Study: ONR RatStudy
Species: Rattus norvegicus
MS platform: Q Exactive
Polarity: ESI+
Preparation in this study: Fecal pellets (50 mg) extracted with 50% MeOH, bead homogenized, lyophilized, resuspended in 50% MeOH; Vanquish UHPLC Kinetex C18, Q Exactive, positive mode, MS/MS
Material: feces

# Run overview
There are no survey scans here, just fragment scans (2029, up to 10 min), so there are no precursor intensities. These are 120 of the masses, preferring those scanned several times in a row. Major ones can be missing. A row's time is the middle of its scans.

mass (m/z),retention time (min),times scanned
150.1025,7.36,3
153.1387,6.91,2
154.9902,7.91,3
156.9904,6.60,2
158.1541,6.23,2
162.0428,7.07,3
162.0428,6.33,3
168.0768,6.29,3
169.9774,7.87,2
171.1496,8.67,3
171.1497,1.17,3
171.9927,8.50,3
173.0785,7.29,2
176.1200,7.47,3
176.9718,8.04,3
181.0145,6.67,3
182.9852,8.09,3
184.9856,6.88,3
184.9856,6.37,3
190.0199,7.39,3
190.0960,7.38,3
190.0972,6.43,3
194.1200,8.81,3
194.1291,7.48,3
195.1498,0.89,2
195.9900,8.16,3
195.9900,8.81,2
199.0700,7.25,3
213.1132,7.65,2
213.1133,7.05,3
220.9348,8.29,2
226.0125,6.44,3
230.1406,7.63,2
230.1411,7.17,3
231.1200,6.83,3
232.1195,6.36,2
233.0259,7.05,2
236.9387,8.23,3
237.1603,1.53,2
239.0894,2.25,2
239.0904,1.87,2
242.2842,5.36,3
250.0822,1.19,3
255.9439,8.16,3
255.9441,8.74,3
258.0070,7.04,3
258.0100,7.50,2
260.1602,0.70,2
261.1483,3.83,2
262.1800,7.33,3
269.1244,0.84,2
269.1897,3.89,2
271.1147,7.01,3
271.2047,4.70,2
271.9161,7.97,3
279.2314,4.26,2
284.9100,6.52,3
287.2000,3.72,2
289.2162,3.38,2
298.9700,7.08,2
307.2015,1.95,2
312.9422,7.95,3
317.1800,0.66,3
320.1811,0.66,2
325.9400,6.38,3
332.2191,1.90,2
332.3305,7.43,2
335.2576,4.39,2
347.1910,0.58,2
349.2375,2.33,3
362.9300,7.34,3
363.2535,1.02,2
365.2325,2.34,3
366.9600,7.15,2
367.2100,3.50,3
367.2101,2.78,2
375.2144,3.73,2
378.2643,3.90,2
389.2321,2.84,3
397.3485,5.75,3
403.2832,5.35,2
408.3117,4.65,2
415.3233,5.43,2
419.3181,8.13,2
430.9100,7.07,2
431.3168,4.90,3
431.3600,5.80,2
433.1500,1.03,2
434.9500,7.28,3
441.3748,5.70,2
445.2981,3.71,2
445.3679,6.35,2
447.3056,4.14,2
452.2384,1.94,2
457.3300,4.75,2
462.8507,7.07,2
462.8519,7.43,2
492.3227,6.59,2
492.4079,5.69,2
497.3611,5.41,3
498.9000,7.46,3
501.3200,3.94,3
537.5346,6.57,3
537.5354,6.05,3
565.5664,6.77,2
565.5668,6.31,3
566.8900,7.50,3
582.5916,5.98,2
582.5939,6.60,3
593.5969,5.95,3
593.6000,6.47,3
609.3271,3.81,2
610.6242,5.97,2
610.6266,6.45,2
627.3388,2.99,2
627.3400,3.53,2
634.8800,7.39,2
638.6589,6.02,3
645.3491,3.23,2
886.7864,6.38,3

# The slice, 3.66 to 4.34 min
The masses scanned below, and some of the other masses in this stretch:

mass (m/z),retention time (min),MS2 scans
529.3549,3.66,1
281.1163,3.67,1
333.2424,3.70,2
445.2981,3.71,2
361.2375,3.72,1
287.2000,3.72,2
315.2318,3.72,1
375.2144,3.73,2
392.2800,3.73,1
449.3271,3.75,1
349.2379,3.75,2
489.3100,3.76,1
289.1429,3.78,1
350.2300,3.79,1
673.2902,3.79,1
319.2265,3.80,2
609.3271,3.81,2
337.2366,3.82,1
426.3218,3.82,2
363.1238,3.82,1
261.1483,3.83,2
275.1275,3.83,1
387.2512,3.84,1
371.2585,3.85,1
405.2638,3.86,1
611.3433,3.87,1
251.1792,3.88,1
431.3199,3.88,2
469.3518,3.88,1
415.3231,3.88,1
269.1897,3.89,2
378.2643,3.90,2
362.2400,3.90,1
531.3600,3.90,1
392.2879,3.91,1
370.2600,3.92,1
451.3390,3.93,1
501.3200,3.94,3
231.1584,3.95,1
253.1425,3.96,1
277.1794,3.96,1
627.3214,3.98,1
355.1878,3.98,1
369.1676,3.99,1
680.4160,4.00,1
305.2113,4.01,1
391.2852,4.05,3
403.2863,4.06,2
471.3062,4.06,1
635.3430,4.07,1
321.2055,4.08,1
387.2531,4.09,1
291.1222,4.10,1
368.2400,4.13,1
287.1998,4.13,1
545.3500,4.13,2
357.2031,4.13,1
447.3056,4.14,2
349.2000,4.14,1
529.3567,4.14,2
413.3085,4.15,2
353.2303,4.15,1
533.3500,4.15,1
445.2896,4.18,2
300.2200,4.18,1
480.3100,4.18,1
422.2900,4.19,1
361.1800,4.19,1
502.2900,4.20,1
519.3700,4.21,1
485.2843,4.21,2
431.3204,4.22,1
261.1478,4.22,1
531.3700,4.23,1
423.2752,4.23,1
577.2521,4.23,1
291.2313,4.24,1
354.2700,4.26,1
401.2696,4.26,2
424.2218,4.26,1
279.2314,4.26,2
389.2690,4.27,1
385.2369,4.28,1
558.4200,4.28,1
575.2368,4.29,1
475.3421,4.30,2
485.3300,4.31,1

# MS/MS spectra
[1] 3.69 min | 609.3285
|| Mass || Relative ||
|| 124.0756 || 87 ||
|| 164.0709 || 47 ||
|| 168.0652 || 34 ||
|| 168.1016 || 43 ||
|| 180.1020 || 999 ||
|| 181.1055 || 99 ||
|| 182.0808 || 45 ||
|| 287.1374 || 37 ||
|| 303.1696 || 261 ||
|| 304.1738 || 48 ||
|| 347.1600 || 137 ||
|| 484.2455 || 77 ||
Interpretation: C33H45N4O7+; most likely C33H44N4O7 as [M+H]+. No structure assigned. (p = 0.86). Class: Tetrapyrroles and derivatives.
Peak formulas, by exact mass:
  124.0756 C7H10NO+
  164.0709 C9H10NO2+
  168.1016 C9H14NO2+
  180.1020 C10H14NO2+
  182.0808 C9H12NO3+
  303.1696 C17H23N2O3+
  347.1600 C18H23N2O5+

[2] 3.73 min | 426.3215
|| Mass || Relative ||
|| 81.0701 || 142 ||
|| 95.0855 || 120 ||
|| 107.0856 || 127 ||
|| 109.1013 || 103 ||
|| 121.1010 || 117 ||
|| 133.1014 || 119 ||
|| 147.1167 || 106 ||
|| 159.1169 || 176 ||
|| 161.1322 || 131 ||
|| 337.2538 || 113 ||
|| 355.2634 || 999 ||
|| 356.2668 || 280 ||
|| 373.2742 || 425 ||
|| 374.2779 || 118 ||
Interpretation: Likely Muricholic acid, CC(CCC(=O)O)C1CCC2C3C(O)C(O)C4CC(O)CCC4(C)C3CCC12C (C24H40O5, [M+NH4]+). (p = 0.72). Class: Steroids and steroid derivatives.
Chance of each structure for C24H40O5 [M+NH4]+:
  Muricholic acid, CC(CCC(=O)O)C1CCC2C3C(O)C(O)C4CC(O)CCC4(C)C3CCC12C 72%
  CC(CCC(=O)O)C1CCC2C3C(O)CC4CC(O)CCC4(C)C3C(O)CC12C 5%
  none of these 23%
Peak formulas, by exact mass:
  81.0701 C6H9+
  95.0855 C7H11+
  107.0856 C8H11+
  109.1013 C8H13+
  121.1010 C9H13+
  133.1014 C10H13+
  147.1167 C11H15+
  159.1169 C12H15+
  161.1322 C12H17+
  337.2538 C24H33O+
  355.2634 C24H35O2+
  373.2742 C24H37O3+

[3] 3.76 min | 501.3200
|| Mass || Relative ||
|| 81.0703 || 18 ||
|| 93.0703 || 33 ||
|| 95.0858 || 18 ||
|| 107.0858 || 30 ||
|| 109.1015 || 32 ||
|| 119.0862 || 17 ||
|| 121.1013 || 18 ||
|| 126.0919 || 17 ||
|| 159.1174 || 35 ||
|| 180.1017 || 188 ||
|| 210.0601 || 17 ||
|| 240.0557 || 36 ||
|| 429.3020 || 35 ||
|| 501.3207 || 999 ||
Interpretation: Best ion formula, uncertain: C30H45O6+. A better scan would help confirm this.

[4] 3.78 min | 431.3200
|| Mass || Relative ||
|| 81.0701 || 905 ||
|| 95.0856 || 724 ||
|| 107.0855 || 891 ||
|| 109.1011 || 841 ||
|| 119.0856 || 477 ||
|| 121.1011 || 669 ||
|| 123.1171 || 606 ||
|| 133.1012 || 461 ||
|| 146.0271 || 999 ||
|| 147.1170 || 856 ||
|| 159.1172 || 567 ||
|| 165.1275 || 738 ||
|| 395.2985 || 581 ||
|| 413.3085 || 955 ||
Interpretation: Precursor loses H2O to 413.3085, 2 H2O to 395.2985. Low-mass fragments fit 159.1172 C12H15+, 147.1170 C11H15+, 133.1012 C10H13+, 123.1171 C9H15+, 121.1011 C9H13+, 119.0856 C9H11+, 109.1011 C8H13+, 107.0855 C8H11+, 95.0856 C7H11+, 81.0701 C6H9+. No formula scored well. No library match.

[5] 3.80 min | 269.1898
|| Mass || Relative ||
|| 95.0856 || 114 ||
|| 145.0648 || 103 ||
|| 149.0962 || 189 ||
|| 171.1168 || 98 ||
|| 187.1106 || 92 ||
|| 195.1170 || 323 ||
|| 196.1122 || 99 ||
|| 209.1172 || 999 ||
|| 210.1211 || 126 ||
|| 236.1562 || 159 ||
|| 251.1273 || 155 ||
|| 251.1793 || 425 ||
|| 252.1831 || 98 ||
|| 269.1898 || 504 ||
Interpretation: Best ion formula, uncertain: C19H25O+. (p = 0.54).
Peak formulas, by exact mass:
  95.0856 C7H11+
  145.0648 C10H9O+
  149.0962 C10H13O+
  171.1168 C13H15+
  187.1106 C13H15O+
  195.1170 C15H15+
  236.1562 C18H20+•
  251.1793 C19H23+
  269.1898 precursor

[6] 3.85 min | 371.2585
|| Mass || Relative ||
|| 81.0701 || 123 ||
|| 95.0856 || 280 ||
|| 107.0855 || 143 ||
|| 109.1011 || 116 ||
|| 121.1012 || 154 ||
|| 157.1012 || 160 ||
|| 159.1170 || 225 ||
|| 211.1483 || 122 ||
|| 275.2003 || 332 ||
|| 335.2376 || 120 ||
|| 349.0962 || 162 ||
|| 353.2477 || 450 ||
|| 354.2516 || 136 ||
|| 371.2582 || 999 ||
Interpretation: Level 3: related to the [M+H-2H2O]+ ion of 3a,4b,7a-trihydroxy-5b-cholanoic acid, CC(CCC(=O)O)C1CCC2C3C(O)CC4C(O)C(O)CCC4(C)C3CCC12C, with -H2 (-2.0157 Da). Ion formula C24H35O3+. The link is tentative.
Peak formulas, by exact mass:
  95.0856 C7H11+
  107.0855 C8H11+
  109.1011 C8H13+
  121.1012 C9H13+
  157.1012 C12H13+
  159.1170 C12H15+
  211.1483 C16H19+
  335.2376 C24H31O+
  353.2477 C24H33O2+
  371.2582 precursor

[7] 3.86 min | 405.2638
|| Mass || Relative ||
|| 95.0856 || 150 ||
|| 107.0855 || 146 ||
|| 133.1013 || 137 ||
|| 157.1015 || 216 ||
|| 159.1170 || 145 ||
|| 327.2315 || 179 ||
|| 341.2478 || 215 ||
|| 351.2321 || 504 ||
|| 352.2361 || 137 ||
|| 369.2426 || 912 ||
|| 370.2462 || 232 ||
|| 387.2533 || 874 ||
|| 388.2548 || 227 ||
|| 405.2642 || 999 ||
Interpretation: Level 3: related to the [M+H-2H2O]+ ion of 3alpha,6beta,7beta,12alpha-Tetrahydroxy-5beta-cholan-24-oic Acid, CC(CCC(=O)O)C1CCC2C3C(O)C(O)C4CC(O)CCC4(C)C3CC(O)C12C, with +O (+15.9949 Da). Ion formula C24H37O5+. The scaffold is a hypothesis.
Peak formulas, by exact mass:
  95.0856 C7H11+
  107.0855 C8H11+
  133.1013 C10H13+
  157.1015 C12H13+
  159.1170 C12H15+
  341.2478 C23H33O2+
  351.2321 C24H31O2+
  369.2426 C24H33O3+
  387.2533 C24H35O4+
  405.2642 precursor

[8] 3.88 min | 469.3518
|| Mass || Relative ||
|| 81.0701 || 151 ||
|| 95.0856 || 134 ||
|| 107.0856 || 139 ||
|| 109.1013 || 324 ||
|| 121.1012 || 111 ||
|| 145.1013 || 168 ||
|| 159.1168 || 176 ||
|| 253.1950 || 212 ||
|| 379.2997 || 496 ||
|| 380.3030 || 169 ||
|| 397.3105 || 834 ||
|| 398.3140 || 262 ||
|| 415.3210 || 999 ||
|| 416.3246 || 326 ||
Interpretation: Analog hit: 5beta-Bufol | CC(CCCC(C)(O)CO)C1CCC2C3C(O)CC4CC(O)CCC4(C)C3CC(O)C12C | [M+H]+ | delta +15.9949 | +O. Ion C27H49O6+, neutral C27H48O6. Reads as an extra oxygen (hydroxylated or oxidized form). Treat the relationship as a lead only.
Peak formulas, by exact mass:
  95.0856 C7H11+
  107.0856 C8H11+
  109.1013 C8H13+
  121.1012 C9H13+
  145.1013 C11H13+
  159.1168 C12H15+
  253.1950 C19H25+
  379.2997 C27H39O+
  397.3105 C27H41O2+
  415.3210 C27H43O3+

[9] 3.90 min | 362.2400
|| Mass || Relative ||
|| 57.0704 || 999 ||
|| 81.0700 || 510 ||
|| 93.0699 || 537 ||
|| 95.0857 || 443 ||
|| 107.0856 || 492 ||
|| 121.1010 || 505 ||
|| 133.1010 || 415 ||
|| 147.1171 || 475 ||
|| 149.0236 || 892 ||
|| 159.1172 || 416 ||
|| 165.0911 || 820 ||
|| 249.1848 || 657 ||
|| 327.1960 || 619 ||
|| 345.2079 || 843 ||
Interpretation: Low-mass fragments fit 159.1172 C12H15+, 147.1171 C11H15+, 133.1010 C10H13+, 121.1010 C9H13+, 107.0856 C8H11+, 95.0857 C7H11+, 93.0699 C7H9+, 81.0700 C6H9+, 57.0704 C4H9+. No formula scored well. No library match.

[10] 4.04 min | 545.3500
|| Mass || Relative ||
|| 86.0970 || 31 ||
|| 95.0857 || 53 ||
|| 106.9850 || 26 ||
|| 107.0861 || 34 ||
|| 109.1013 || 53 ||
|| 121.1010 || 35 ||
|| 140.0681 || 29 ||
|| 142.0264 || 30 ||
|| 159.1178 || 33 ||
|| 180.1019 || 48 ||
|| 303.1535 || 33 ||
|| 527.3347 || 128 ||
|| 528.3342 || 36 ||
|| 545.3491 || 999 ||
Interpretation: Low-mass fragments fit 159.1178 C12H15+, 121.1010 C9H13+, 109.1013 C8H13+, 107.0861 C8H11+, 95.0857 C7H11+, 86.0970 C5H12N+. No formula scored well. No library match.

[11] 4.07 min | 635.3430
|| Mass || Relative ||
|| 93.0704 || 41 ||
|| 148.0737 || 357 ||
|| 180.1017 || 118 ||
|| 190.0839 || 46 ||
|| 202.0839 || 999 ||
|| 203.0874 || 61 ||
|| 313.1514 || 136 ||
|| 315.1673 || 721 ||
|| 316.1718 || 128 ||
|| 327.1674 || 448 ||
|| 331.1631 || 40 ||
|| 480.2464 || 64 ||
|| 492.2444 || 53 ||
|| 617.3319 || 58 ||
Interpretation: Best ion formula, uncertain: C33H48N4NaO7+. (p = 0.69).
Peak formulas, by exact mass:
  93.0704 C7H9+
  148.0737 C7H11NNaO+
  180.1017 C10H14NO2+
  190.0839 C9H13NNaO2+
  492.2444 C26H35N3NaO5+
  617.3319 C33H46N4NaO6+

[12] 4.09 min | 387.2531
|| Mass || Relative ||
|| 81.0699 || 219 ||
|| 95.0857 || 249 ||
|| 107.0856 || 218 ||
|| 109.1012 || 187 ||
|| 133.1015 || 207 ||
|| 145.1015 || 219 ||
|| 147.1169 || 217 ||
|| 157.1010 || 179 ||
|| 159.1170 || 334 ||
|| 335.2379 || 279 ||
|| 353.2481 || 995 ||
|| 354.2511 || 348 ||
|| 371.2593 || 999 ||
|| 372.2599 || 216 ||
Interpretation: Best ion formula, uncertain: C24H35O4+. (p = 0.76). Class: Steroids and steroid derivatives.
Peak formulas, by exact mass:
  81.0699 C6H9+
  95.0857 C7H11+
  107.0856 C8H11+
  109.1012 C8H13+
  133.1015 C10H13+
  145.1015 C11H13+
  147.1169 C11H15+
  157.1010 C12H13+
  159.1170 C12H15+

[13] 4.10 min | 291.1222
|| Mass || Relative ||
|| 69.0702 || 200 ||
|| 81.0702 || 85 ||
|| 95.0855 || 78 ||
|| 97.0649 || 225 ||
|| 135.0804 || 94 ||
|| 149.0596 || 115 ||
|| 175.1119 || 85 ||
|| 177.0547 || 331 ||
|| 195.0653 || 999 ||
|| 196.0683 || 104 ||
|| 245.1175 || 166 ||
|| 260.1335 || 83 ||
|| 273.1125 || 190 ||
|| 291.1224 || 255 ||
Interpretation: C16H19O5+; most likely C16H18O5 as [M+H]+. No structure assigned. (p = 0.79).
Peak formulas, by exact mass:
  69.0702 C5H9+
  81.0702 C6H9+
  95.0855 C7H11+
  97.0649 C6H9O+
  135.0804 C9H11O+
  149.0596 C9H9O2+
  175.1119 C12H15O+
  177.0547 C10H9O3+
  195.0653 C10H11O4+
  245.1175 C15H17O3+
  273.1125 C16H17O4+
  291.1224 precursor

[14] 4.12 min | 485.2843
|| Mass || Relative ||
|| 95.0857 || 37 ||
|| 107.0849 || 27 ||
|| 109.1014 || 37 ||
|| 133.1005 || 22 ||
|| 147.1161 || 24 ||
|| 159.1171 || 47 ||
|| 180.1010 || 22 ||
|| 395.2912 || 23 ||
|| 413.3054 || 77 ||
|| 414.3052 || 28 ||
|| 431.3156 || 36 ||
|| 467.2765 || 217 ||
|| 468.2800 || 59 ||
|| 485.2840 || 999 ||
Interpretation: Precursor loses H2O to 467.2765. Low-mass fragments fit 159.1171 C12H15+, 109.1014 C8H13+, 95.0857 C7H11+. No formula scored well. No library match.

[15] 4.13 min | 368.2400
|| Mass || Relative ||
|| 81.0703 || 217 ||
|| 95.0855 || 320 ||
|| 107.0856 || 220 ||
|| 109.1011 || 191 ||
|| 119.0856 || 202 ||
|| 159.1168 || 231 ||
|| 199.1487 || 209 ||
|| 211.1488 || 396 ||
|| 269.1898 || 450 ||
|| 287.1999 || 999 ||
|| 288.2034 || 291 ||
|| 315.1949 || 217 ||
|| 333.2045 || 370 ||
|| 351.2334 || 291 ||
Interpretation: C20H34NO5+; most likely C20H30O5 as [M+NH4]+. No structure assigned. (p = 0.77).
Peak formulas, by exact mass:
  81.0703 C6H9+
  95.0855 C7H11+
  107.0856 C8H11+
  109.1011 C8H13+
  119.0856 C9H11+
  159.1168 C12H15+
  199.1487 C15H19+
  269.1898 C19H25O+
  287.1999 C19H27O2+
  315.1949 C20H27O3+
  333.2045 C20H29O4+

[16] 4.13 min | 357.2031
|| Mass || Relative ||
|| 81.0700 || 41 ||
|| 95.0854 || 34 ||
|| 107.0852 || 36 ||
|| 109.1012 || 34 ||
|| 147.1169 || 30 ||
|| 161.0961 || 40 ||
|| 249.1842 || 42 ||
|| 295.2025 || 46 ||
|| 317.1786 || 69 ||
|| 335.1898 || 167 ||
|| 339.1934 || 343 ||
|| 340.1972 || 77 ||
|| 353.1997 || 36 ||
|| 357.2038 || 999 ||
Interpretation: C20H30NaO4+; most likely C20H30O4 as [M+Na]+. No structure assigned. (p = 0.88).
Peak formulas, by exact mass:
  81.0700 C6H9+
  95.0854 C7H11+
  107.0852 C8H11+
  109.1012 C8H13+
  147.1169 C11H15+
  161.0961 C11H13O+
  295.2025 C19H28NaO+
  339.1934 C20H28NaO3+
  357.2038 precursor

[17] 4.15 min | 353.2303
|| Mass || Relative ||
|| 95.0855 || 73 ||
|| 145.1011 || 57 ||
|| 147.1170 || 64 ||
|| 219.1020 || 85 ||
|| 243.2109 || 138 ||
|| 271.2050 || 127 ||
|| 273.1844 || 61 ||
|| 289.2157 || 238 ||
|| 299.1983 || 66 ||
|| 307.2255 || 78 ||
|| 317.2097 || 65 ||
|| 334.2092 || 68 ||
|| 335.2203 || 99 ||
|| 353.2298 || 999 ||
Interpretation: Best ion formula, uncertain: C20H33O5+. (p = 0.83).
Peak formulas, by exact mass:
  95.0855 C7H11+
  145.1011 C11H13+
  147.1170 C11H15+
  243.2109 C18H27+
  271.2050 C19H27O+
  273.1844 C18H25O2+
  289.2157 C19H29O2+
  307.2255 C19H31O3+
  317.2097 C20H29O3+
  335.2203 C20H31O4+
  353.2298 precursor

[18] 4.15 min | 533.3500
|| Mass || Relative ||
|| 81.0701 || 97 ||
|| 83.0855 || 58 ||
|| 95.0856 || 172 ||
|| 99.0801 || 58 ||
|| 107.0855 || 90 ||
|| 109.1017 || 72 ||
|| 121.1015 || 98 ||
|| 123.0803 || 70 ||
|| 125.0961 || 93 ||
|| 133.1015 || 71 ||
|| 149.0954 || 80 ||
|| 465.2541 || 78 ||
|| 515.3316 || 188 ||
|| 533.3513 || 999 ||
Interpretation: Low-mass fragments fit 133.1015 C10H13+, 121.1015 C9H13+, 109.1017 C8H13+, 107.0855 C8H11+, 95.0856 C7H11+, 83.0855 C6H11+, 81.0701 C6H9+. No formula scored well. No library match.

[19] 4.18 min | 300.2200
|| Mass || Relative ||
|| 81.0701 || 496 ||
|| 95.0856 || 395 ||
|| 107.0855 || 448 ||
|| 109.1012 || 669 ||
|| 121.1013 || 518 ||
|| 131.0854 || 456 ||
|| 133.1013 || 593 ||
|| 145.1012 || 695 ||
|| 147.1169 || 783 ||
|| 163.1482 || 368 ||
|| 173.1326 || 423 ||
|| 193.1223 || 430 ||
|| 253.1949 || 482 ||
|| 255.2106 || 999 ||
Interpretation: Low-mass fragments fit 163.1482 C12H19+, 121.1013 C9H13+, 109.1012 C8H13+, 107.0855 C8H11+, 95.0856 C7H11+, 81.0701 C6H9+. No formula scored well. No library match.

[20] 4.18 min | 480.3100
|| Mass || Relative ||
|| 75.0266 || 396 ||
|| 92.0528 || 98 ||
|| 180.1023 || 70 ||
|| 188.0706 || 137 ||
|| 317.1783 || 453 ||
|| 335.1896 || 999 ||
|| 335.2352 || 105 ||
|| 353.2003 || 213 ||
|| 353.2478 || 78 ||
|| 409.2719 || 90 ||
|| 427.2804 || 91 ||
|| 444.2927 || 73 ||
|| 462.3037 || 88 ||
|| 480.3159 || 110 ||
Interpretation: C27H46NO4S+; most likely C27H45NO4S as [M+H]+. No structure assigned. A better scan would help confirm this. (p = 0.73).
Chance of each structure for C27H45NO4S [M+H]+:
  CSCCNC(=O)C=CC(C)C1CCC2C3C(O)C(O)C4CC(O)CCC4(C)C3CCC12C (in silico) 8%
  CSCCNC(=O)CC=C(C)C1CCC2C3C(O)CC4CC(O)CCC4(C)C3CC(O)C12C (in silico) 3%
  none of these 89%
Peak formulas, by exact mass:
  75.0266 C3H7S+
  92.0528 C3H10NS+
  180.1023 C10H14NO2+
  188.0706 C11H10NO2+
  317.1783 C16H29O4S+
  335.1896 C19H29NO2S+•
  335.2352 C24H31O+
  353.2003 C19H31NO3S+•
  353.2478 C24H33O2+
  444.2927 C27H42NO2S+
  462.3037 C27H44NO3S+
  480.3159 precursor

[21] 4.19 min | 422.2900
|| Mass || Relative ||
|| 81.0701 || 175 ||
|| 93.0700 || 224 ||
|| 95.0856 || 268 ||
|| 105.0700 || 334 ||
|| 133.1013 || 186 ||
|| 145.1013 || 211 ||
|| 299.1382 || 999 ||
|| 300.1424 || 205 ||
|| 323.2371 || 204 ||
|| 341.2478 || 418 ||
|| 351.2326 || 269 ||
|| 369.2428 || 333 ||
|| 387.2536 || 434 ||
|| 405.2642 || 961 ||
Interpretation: C24H40NO5+; most likely C24H36O5 as [M+NH4]+. No structure assigned. (p = 0.96). Class: Steroids and steroid derivatives.
Peak formulas, by exact mass:
  81.0701 C6H9+
  93.0700 C7H9+
  95.0856 C7H11+
  105.0700 C8H9+
  133.1013 C10H13+
  145.1013 C11H13+
  323.2371 C23H31O+
  341.2478 C23H33O2+
  351.2326 C24H31O2+
  369.2428 C24H33O3+
  387.2536 C24H35O4+
  405.2642 C24H37O5+

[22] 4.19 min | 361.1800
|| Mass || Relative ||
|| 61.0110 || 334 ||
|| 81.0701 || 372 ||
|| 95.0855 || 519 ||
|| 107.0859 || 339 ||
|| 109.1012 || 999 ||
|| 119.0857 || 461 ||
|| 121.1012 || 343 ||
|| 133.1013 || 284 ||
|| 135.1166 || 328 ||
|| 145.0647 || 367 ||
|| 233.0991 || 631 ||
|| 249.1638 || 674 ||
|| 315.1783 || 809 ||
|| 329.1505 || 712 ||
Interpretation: Low-mass fragments fit 135.1166 C10H15+, 133.1013 C10H13+, 121.1012 C9H13+, 119.0857 C9H11+, 109.1012 C8H13+, 107.0859 C8H11+, 95.0855 C7H11+, 81.0701 C6H9+. No formula scored well. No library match.

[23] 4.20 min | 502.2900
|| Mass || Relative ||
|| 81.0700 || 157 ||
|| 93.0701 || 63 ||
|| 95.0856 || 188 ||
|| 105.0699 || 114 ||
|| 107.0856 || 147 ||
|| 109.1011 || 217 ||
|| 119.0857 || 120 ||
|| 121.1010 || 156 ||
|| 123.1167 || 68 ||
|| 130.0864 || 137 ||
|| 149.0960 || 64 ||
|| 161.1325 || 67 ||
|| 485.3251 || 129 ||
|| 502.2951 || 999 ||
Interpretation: Comes out with scan 20, and together they fit one molecule, C27H45NO4S, as [M+H]+ there and [M+Na]+ here. Going by this scan only: Low-mass fragments fit 161.1325 C12H17+, 123.1167 C9H15+, 121.1010 C9H13+, 119.0857 C9H11+, 109.1011 C8H13+, 107.0856 C8H11+, 105.0699 C8H9+, 95.0856 C7H11+, 93.0701 C7H9+, 81.0700 C6H9+. Formula candidates: C25H45NO7P+, score 0.09. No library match.

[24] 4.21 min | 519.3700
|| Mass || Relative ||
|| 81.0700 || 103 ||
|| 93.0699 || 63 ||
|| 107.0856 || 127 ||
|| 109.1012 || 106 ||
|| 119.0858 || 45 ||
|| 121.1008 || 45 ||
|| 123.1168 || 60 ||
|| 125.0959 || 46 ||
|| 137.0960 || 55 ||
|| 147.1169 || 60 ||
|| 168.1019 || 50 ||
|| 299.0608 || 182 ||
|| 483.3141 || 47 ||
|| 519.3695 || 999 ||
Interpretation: Low-mass fragments fit 147.1169 C11H15+, 123.1168 C9H15+, 121.1008 C9H13+, 119.0858 C9H11+, 109.1012 C8H13+, 107.0856 C8H11+, 93.0699 C7H9+, 81.0700 C6H9+. No formula scored well. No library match.

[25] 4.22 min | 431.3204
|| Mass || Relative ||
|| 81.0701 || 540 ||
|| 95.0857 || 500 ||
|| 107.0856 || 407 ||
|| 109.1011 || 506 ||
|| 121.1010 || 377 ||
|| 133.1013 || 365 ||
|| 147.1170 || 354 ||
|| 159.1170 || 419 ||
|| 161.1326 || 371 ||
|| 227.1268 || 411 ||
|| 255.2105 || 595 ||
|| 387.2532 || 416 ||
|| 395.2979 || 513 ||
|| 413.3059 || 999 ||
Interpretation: Precursor loses 2 H2O to 395.2979. Low-mass fragments fit 161.1326 C12H17+, 159.1170 C12H15+, 147.1170 C11H15+, 133.1013 C10H13+, 121.1010 C9H13+, 109.1011 C8H13+, 107.0856 C8H11+, 95.0857 C7H11+, 81.0701 C6H9+. Formula candidates: C24H47O4S+, score 0.13. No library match.

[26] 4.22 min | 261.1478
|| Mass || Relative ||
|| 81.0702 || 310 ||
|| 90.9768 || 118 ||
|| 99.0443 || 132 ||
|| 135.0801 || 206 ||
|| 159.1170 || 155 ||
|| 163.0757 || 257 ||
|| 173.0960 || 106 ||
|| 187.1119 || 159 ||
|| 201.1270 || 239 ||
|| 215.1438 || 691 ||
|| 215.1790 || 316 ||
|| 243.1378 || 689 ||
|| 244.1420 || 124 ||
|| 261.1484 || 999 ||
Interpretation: C16H21O3+; most likely C16H20O3 as [M+H]+. No structure assigned. (p = 0.82).
Chance of each structure for C16H20O3 [M+H]+:
  CC(C=Cc1c(C)cc(O)c(C)c1C)=CCC(=O)O 9%
  CC1=CC(=O)C2=C(C)CCC3C(C)C(=O)OC3(C)C12 6%
  none of these 85%
Peak formulas, by exact mass:
  81.0702 C6H9+
  99.0443 C5H7O2+
  135.0801 C9H11O+
  159.1170 C12H15+
  163.0757 C10H11O2+
  173.0960 C12H13O+
  187.1119 C13H15O+
  201.1270 C14H17O+
  215.1438 C15H19O+
  243.1378 C16H19O2+
  261.1484 precursor

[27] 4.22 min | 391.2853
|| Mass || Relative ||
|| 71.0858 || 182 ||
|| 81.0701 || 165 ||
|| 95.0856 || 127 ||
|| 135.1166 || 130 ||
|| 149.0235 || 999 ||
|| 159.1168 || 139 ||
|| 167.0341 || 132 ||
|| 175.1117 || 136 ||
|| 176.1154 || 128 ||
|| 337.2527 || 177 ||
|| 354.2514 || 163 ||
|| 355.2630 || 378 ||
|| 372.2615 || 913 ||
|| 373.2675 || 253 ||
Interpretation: C24H39O4+; most likely C24H38O4 as [M+H]+. No structure assigned. (p = 0.83). Class: Steroids and steroid derivatives.
Chance of each structure for C24H38O4 [M+H]+:
  CC(CCC(=O)O)C1CCC2C3CC(=O)C4CC(O)CCC4(C)C3CCC12C 18%
  3beta,7beta-Dihydroxychol-5-en-24-oic Acid, CC(CCC(=O)O)C1CCC2C3C(O)C=C4CC(O)CCC4(C)C3CCC12C 14%
  3alpha,12beta-Dihydroxy-5beta-chol-9(11)-en-24-oic Acid, CC(CCC(=O)O)C1CCC2C3CCC4CC(O)CCC4(C)C3=CC(O)C12C 7%
  3beta-Hydroxy-11-oxo-5beta-cholan-24-oic Acid, CC(CCC(=O)O)C1CCC2C3CCC4CC(O)CCC4(C)C3C(=O)CC12C 5%
  1alpha-Hydroxy-3-oxo-5beta-cholan-24-oic Acid, CC(CCC(=O)O)C1CCC2C3CCC4CC(=O)CC(O)C4(C)C3CCC12C 4%
  none of these 52%
Peak formulas, by exact mass:
  71.0858 C5H11+
  81.0701 C6H9+
  95.0856 C7H11+
  135.1166 C10H15+
  149.0235 C8H5O3+
  159.1168 C12H15+
  167.0341 C8H7O4+
  175.1117 C12H15O+
  337.2527 C24H33O+
  355.2630 C24H35O2+

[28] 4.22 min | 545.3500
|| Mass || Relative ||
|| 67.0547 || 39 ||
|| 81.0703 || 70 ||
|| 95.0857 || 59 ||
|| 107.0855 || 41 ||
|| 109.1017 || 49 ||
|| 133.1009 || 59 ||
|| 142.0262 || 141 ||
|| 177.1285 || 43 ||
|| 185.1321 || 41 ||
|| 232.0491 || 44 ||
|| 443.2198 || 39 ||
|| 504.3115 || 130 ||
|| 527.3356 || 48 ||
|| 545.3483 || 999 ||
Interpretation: Best ion formula, uncertain: C32H49O7+. A better scan would help confirm this. (p = 0.79).
Peak formulas, by exact mass:
  67.0547 C5H7+
  81.0703 C6H9+
  95.0857 C7H11+
  107.0855 C8H11+
  109.1017 C8H13+
  133.1009 C10H13+
  142.0262 C6H6O4+•
  177.1285 C12H17O+
  185.1321 C14H17+
  504.3115 C29H44O7+•
  527.3356 C32H47O6+
  545.3483 precursor

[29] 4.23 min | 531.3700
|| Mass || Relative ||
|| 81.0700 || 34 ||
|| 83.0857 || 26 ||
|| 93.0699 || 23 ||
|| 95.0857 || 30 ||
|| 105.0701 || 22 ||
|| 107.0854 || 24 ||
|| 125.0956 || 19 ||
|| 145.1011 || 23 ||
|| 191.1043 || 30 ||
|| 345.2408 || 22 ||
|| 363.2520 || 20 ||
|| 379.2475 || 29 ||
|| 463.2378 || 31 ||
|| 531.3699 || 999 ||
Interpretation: Best ion formula, uncertain: C32H51O6+. A better scan would help confirm this. (p = 0.72).
Peak formulas, by exact mass:
  81.0700 C6H9+
  83.0857 C6H11+
  93.0699 C7H9+
  95.0857 C7H11+
  105.0701 C8H9+
  107.0854 C8H11+
  125.0956 C8H13O+
  145.1011 C11H13+
  345.2408 C22H33O3+
  363.2520 C22H35O4+
  379.2475 C22H35O5+
  531.3699 precursor

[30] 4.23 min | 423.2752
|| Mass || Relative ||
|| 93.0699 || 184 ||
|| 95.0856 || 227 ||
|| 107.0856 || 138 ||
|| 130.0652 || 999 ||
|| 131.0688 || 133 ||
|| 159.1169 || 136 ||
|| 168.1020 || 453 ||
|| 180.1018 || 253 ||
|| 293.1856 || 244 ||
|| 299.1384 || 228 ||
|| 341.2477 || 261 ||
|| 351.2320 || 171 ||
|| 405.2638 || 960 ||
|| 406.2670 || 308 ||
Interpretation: Best ion formula, uncertain: C24H39O6+. Another ion of the same compound would help confirm this. (p = 0.88).
Peak formulas, by exact mass:
  93.0699 C7H9+
  95.0856 C7H11+
  107.0856 C8H11+
  159.1169 C12H15+
  341.2477 C23H33O2+
  351.2320 C24H31O2+
  405.2638 C24H37O5+

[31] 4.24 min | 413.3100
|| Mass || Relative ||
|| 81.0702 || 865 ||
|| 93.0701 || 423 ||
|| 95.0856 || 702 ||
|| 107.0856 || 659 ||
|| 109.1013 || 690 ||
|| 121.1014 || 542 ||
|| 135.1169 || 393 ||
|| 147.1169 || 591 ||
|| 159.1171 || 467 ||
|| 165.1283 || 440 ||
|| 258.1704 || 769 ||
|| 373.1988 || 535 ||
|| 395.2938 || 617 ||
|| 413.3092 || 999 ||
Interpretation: Low-mass fragments fit 165.1283 C11H17O+, 159.1171 C12H15+, 147.1169 C11H15+, 135.1169 C10H15+, 121.1014 C9H13+, 109.1013 C8H13+, 107.0856 C8H11+, 95.0856 C7H11+, 93.0701 C7H9+, 81.0702 C6H9+. No formula scored well. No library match.

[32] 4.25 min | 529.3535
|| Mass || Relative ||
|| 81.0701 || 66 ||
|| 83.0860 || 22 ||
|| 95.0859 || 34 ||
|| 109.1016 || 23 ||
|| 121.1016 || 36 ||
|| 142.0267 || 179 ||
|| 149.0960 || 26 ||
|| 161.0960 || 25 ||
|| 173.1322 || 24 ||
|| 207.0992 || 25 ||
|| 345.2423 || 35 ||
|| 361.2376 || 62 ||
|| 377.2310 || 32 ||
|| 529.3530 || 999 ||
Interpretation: Best ion formula, uncertain: C32H49O6+. A better scan would help confirm this. (p = 0.77).
Peak formulas, by exact mass:
  81.0701 C6H9+
  83.0860 C6H11+
  95.0859 C7H11+
  109.1016 C8H13+
  121.1016 C9H13+
  142.0267 C6H6O4+•
  149.0960 C10H13O+
  161.0960 C11H13O+
  173.1322 C13H17+
  345.2423 C22H33O3+
  361.2376 C22H33O4+
  377.2310 C22H33O5+
  529.3530 precursor

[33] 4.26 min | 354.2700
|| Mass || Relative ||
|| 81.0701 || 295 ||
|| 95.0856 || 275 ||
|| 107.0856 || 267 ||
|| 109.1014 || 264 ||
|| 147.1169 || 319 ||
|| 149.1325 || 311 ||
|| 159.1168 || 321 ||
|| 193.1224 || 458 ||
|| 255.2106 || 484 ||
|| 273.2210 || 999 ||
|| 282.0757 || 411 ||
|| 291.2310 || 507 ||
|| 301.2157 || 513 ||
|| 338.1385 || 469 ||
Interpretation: Low-mass fragments fit 149.1325 C11H17+, 147.1169 C11H15+, 109.1014 C8H13+, 107.0856 C8H11+, 95.0856 C7H11+, 81.0701 C6H9+. No formula scored well. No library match.

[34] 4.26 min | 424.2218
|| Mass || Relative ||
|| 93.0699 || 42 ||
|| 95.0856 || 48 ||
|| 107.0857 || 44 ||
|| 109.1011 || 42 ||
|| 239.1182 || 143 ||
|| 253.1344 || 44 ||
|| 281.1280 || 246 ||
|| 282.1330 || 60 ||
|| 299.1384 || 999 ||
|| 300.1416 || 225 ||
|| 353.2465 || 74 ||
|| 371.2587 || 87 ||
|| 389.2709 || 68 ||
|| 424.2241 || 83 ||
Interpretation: Best ion formula, uncertain: C24H30N3O4+. (p = 0.78).
Peak formulas, by exact mass:
  93.0699 C7H9+
  95.0856 C7H11+
  107.0857 C8H11+
  109.1011 C8H13+
  239.1182 C15H15N2O+
  253.1344 C16H17N2O+
  281.1280 C17H17N2O2+
  299.1384 C17H19N2O3+
  424.2241 precursor

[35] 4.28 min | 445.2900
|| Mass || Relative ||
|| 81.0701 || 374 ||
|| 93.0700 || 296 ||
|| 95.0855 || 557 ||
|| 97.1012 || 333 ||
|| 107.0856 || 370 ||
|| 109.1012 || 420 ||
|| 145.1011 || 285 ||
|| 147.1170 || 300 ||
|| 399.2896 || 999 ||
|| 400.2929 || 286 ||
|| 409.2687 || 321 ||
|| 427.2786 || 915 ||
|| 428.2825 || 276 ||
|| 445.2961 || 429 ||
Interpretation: Precursor loses H2O to 427.2786, 2 H2O to 409.2687. Low-mass fragments fit 147.1170 C11H15+, 145.1011 C11H13+, 109.1012 C8H13+, 107.0856 C8H11+, 97.1012 C7H13+, 95.0855 C7H11+, 93.0700 C7H9+, 81.0701 C6H9+. No formula scored well. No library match.

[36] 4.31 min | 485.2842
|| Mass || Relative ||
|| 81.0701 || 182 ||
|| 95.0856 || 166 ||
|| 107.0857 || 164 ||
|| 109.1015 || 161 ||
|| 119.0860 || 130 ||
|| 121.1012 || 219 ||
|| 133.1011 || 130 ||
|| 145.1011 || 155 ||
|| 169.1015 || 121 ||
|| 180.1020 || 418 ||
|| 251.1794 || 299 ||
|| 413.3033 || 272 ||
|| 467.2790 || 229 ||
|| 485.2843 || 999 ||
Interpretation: Best ion formula, uncertain: C27H42NaO6+. A better scan would help confirm this. (p = 0.72).
Peak formulas, by exact mass:
  81.0701 C6H9+
  95.0856 C7H11+
  107.0857 C8H11+
  109.1015 C8H13+
  119.0860 C9H11+
  121.1012 C9H13+
  133.1011 C10H13+
  145.1011 C11H13+
  169.1015 C13H13+
  251.1794 C19H23+
  467.2790 C27H40NaO5+
  485.2843 precursor

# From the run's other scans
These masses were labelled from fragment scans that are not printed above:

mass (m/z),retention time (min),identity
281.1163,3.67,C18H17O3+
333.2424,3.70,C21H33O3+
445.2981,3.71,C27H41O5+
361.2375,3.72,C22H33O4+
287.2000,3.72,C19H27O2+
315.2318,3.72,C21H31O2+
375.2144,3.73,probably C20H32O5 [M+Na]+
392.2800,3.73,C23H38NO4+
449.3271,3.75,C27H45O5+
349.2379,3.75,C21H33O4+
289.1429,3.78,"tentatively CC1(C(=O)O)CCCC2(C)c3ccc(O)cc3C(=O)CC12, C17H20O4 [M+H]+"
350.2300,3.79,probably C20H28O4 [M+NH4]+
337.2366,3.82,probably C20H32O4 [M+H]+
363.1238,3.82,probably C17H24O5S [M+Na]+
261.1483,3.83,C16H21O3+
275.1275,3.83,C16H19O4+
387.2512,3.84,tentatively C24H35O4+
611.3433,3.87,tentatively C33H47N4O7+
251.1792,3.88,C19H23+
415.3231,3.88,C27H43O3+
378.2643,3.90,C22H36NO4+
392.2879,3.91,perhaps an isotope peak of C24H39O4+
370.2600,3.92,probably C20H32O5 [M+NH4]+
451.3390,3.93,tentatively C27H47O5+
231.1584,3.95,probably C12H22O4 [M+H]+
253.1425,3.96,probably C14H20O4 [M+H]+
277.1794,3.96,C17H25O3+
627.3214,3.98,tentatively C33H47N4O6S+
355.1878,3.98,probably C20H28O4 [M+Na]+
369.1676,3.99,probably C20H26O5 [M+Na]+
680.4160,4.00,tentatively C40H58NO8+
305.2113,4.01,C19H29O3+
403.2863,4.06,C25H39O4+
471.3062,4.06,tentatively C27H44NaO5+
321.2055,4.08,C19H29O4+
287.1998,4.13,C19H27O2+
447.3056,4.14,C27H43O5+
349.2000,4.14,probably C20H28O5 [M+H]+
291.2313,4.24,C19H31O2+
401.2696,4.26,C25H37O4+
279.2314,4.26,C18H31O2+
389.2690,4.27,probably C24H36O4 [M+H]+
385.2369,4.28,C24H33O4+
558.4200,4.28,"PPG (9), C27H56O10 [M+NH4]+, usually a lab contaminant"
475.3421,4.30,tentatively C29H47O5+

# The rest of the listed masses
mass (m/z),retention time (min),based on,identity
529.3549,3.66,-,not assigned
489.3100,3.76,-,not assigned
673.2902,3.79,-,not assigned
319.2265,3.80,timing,probably [M+H-H2O]+ of the molecule that gives 337.2366 (C20H32O4)
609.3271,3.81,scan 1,probably C33H44N4O7 [M+H]+
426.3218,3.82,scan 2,"likely Muricholic acid, C24H40O5 [M+NH4]+"
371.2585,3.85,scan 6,C24H35O3+
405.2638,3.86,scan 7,C24H37O5+
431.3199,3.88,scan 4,not assigned
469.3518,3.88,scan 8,probably C27H48O6 [M+H]+
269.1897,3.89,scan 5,tentatively C19H25O+
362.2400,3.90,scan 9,not assigned
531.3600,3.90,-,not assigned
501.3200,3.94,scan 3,tentatively C30H45O6+
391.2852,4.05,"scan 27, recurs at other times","probably C24H38O4 [M+H]+ (perhaps background, or a peak's tail)"
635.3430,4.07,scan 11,tentatively C33H48N4NaO7+
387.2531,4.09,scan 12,tentatively C24H35O4+
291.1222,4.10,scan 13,probably C16H18O5 [M+H]+
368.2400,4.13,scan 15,probably C20H30O5 [M+NH4]+
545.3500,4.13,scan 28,tentatively C32H49O7+
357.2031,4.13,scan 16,probably C20H30O4 [M+Na]+
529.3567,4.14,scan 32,tentatively C32H49O6+
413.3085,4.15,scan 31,not assigned
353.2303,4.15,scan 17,tentatively C20H33O5+
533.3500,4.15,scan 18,not assigned
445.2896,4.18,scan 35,not assigned
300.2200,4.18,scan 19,not assigned
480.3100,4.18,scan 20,probably C27H45NO4S [M+H]+
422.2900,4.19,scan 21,probably C24H36O5 [M+NH4]+
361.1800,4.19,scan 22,not assigned
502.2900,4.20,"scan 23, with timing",probably [M+Na]+ of the molecule that gives 480.3100 (C27H45NO4S)
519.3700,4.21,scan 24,not assigned
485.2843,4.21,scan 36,tentatively C27H42NaO6+
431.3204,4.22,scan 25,not assigned
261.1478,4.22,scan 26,probably C16H20O3 [M+H]+
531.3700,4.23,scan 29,tentatively C32H51O6+
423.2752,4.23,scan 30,tentatively C24H39O6+
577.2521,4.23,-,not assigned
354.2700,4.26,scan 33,not assigned
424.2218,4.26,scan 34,tentatively C24H30N3O4+
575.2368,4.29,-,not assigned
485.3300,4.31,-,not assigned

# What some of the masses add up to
- At 3.82 min, 2 masses probably come from one molecule, C20H32O4: 337.2366 [M+H]+ and 319.2265 [M+H-H2O]+.
- At 4.18 min, 2 masses probably come from one molecule, C27H45NO4S: 480.3100 [M+H]+ and 502.2900 [M+Na]+.